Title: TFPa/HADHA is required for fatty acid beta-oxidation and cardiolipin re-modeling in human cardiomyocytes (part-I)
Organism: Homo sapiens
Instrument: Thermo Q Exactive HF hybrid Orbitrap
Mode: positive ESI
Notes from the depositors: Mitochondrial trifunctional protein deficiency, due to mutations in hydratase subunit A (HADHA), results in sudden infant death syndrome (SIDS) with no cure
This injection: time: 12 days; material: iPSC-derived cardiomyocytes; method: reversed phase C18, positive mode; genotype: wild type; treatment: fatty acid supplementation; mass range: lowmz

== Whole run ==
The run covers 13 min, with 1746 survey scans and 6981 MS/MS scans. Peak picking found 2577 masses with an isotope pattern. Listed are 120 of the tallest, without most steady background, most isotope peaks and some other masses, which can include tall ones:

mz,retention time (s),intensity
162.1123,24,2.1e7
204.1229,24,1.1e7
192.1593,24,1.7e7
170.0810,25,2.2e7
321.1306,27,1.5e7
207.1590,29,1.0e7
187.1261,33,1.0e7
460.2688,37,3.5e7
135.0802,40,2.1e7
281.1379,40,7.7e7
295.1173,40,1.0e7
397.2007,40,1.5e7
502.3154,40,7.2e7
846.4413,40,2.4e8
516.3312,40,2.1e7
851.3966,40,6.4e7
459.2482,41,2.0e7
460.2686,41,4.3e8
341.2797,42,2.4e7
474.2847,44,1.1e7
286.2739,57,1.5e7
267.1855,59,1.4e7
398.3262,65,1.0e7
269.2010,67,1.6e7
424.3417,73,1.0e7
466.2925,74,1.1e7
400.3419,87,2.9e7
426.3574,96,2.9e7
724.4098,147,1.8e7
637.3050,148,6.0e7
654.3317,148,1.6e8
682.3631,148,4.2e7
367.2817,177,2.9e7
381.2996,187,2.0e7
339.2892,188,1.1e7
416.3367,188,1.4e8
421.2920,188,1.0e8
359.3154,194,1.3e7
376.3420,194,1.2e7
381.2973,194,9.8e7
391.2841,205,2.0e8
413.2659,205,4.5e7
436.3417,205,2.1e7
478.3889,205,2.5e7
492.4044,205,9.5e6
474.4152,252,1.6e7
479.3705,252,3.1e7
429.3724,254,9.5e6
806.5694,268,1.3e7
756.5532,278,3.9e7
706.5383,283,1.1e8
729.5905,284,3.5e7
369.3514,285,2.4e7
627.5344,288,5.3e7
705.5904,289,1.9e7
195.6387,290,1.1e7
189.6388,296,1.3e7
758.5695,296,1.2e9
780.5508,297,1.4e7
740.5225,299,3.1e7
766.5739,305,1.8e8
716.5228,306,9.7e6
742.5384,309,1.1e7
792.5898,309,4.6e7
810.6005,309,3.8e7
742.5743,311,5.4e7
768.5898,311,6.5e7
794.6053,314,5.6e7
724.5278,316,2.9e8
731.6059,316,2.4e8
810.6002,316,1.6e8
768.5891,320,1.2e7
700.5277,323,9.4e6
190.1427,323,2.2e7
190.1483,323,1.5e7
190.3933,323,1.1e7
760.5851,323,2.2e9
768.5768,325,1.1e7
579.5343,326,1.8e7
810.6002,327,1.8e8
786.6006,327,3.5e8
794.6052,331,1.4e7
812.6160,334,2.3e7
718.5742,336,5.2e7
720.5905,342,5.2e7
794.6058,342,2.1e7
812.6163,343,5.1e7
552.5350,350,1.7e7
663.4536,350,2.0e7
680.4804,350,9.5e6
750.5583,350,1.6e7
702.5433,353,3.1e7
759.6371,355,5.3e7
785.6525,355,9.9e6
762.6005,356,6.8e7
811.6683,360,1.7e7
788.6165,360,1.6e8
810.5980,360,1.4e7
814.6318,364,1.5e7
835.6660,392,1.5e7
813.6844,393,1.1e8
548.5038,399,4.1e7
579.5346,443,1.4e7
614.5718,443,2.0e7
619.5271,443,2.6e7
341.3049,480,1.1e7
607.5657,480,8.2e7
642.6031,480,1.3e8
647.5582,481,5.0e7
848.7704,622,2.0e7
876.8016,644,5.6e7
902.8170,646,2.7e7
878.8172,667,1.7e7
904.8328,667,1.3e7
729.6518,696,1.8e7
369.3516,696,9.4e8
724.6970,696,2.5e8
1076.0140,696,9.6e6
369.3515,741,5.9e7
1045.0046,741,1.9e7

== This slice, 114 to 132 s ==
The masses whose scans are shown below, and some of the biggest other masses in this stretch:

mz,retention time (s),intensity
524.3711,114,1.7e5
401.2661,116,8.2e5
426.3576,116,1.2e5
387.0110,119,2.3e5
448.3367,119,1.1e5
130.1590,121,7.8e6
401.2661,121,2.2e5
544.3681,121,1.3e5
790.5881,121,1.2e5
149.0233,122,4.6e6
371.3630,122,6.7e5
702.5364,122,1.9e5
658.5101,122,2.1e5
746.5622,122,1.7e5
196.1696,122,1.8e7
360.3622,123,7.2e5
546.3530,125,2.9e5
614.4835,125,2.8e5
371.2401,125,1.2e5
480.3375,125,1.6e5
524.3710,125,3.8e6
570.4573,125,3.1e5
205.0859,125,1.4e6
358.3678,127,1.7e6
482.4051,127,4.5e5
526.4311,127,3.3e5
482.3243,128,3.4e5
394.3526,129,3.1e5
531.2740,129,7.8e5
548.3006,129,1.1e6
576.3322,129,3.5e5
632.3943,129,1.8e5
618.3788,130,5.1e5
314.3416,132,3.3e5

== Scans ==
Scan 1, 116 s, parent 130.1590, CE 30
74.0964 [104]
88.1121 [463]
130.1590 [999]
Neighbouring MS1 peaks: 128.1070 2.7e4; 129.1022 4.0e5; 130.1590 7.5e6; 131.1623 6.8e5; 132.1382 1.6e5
Ion formula C8H20N+; adduct and structure open. (p = 1.00). Likely class: Organonitrogen compounds.
Fragment ions:
130.1590: C8H20N+ (precursor)
88.1121: C5H14N+ loss of C3H6
74.0964: C4H12N+ loss of C4H8

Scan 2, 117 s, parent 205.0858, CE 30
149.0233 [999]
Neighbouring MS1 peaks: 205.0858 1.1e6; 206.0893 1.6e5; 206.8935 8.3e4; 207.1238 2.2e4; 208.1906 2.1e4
Ion formula C12H13O3+; adduct and structure open. (p = 0.99).
Fragment ions:
149.0233: C8H5O3+ loss of C4H8

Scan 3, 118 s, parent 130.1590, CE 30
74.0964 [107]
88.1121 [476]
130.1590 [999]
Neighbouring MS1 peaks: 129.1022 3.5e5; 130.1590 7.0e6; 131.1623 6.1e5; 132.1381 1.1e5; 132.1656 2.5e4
Ion formula C8H20N+; adduct and structure open. (p = 1.00). Likely class: Organonitrogen compounds.
Fragment ions:
130.1590: C8H20N+ (precursor)
88.1121: C5H14N+ loss of C3H6
74.0964: C4H12N+ loss of C4H8

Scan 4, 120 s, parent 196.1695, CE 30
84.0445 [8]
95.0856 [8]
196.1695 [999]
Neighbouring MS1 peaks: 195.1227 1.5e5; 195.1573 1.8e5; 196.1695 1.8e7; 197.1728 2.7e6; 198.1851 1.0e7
Ion formula C12H22NO+; adduct and structure open. (p = 0.99).
Fragment ions:
196.1695: C12H22NO+ (precursor)
95.0856: C7H11+ loss of C5H11NO
84.0445: C4H6NO+ loss of C8H16

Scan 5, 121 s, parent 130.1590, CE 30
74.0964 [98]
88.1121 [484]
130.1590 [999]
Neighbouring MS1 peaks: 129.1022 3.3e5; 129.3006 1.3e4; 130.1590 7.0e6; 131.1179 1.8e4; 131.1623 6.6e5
Ion formula C8H20N+; adduct and structure open. (p = 1.00). Likely class: Organonitrogen compounds.
Fragment ions:
130.1590: C8H20N+ (precursor)
88.1121: C5H14N+ loss of C3H6
74.0964: C4H12N+ loss of C4H8

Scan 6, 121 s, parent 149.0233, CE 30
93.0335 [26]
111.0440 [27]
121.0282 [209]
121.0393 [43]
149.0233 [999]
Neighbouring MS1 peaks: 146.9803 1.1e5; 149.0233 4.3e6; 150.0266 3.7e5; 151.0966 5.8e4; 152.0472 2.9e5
Ion formula C8H5O3+; adduct and structure open. (p = 1.00).
Fragment ions:
149.0233: C8H5O3+ (precursor)
121.0282: C7H5O2+ loss of CO
93.0335: C6H5O+ loss of C2O2

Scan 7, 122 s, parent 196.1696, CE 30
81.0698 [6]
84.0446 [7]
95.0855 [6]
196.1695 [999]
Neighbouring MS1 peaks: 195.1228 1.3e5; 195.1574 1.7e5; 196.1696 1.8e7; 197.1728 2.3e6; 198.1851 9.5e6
Ion formula C12H22NO+; adduct and structure open. (p = 1.00).
Fragment ions:
196.1695: C12H22NO+ (precursor)
95.0855: C7H11+ loss of C5H11NO
84.0446: C4H6NO+ loss of C8H16
81.0698: C6H9+ loss of C6H13NO

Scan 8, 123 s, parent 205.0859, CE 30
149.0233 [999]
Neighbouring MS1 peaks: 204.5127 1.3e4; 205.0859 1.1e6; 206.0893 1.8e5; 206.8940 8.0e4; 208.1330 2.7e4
Ion formula C12H13O3+; adduct and structure open. (p = 0.99).
Fragment ions:
149.0233: C8H5O3+ loss of C4H8

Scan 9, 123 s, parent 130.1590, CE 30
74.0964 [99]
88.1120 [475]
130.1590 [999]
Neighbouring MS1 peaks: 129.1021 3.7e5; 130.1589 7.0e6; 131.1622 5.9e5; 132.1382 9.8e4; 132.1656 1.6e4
Ion formula C8H20N+; adduct and structure open. (p = 1.00). Likely class: Organonitrogen compounds.
Fragment ions:
130.1590: C8H20N+ (precursor)
88.1120: C5H14N+ loss of C3H6
74.0964: C4H12N+ loss of C4H8

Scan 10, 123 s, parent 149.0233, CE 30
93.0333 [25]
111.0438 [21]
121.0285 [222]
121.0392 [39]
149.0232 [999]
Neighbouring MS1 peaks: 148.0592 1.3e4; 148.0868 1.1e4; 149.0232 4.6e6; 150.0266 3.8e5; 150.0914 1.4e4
Ion formula C8H5O3+; adduct and structure open. (p = 1.00).
Fragment ions:
149.0232: C8H5O3+ (precursor)
121.0285: C7H5O2+ loss of CO
93.0333: C6H5O+ loss of C2O2

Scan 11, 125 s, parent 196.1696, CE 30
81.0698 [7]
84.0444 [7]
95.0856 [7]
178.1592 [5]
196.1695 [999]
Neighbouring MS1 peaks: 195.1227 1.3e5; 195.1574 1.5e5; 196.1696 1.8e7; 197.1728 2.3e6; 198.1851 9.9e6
Ion formula C12H22NO+; adduct and structure open. (p = 0.99).
Fragment ions:
196.1695: C12H22NO+ (precursor)
178.1592: C12H20N+ loss of H2O
95.0856: C7H11+ loss of C5H11NO
84.0444: C4H6NO+ loss of C8H16
81.0698: C6H9+ loss of C6H13NO

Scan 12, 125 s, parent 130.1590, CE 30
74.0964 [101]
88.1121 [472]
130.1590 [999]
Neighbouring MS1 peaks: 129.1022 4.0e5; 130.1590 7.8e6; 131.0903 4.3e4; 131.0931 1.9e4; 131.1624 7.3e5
Ion formula C8H20N+; adduct and structure open. (p = 1.00). Likely class: Organonitrogen compounds.
Fragment ions:
130.1590: C8H20N+ (precursor)
88.1121: C5H14N+ loss of C3H6
74.0964: C4H12N+ loss of C4H8

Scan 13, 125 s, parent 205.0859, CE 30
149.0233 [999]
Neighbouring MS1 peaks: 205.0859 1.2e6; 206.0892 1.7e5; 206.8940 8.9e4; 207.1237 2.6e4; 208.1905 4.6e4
Ion formula C12H13O3+; adduct and structure open. (p = 0.99).
Fragment ions:
149.0233: C8H5O3+ loss of C4H8

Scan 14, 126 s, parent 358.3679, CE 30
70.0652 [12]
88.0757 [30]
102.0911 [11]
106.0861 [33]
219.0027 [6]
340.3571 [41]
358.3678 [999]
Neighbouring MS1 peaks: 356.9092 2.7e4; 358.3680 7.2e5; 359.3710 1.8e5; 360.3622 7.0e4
Ion formula C22H48NO2+; adduct and structure open. (p = 1.00).
Fragment ions:
358.3678: C22H48NO2+ (precursor)
340.3571: C22H46NO+ loss of H2O

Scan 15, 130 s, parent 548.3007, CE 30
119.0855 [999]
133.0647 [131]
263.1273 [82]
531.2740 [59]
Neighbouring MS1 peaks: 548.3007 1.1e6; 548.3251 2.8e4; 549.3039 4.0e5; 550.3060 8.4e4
Level 4: C33H42NO6+.
Fragment ions:
531.2740: C33H39O6+ loss of NH3
263.1273: C15H19O4+
133.0647: C9H9O+
119.0855: C9H11+

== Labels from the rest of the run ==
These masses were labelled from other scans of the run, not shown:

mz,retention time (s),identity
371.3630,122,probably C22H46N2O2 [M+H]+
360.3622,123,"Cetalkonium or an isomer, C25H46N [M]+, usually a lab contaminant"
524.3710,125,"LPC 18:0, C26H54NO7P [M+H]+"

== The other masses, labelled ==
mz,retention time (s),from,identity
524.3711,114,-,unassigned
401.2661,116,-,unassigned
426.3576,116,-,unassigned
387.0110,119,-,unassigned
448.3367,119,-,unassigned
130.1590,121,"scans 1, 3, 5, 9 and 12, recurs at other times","C8H20N+ (perhaps background, or a peak's tail)"
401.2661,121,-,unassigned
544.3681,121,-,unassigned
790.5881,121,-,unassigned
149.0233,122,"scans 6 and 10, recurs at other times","C8H5O3+ (perhaps background, or a peak's tail)"
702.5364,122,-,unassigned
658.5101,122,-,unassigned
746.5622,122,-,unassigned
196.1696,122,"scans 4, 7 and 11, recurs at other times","C12H22NO+ (perhaps background, or a peak's tail)"
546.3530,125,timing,probably [M+Na]+ of the molecule that gives 524.3710 (LPC 18:0)
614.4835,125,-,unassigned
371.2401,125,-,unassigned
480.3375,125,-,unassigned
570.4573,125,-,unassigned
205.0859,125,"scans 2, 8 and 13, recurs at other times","C12H13O3+ (perhaps background, or a peak's tail)"
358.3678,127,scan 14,C22H48NO2+
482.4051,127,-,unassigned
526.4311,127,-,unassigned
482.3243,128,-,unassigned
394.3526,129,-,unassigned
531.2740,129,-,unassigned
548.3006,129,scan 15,C33H42NO6+
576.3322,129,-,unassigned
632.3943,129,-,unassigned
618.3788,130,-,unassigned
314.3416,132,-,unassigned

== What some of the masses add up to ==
- At 125 s, 2 masses probably come from one molecule, LPC 18:0 (C26H54NO7P): 524.3710 [M+H]+ and 546.3530 [M+Na]+.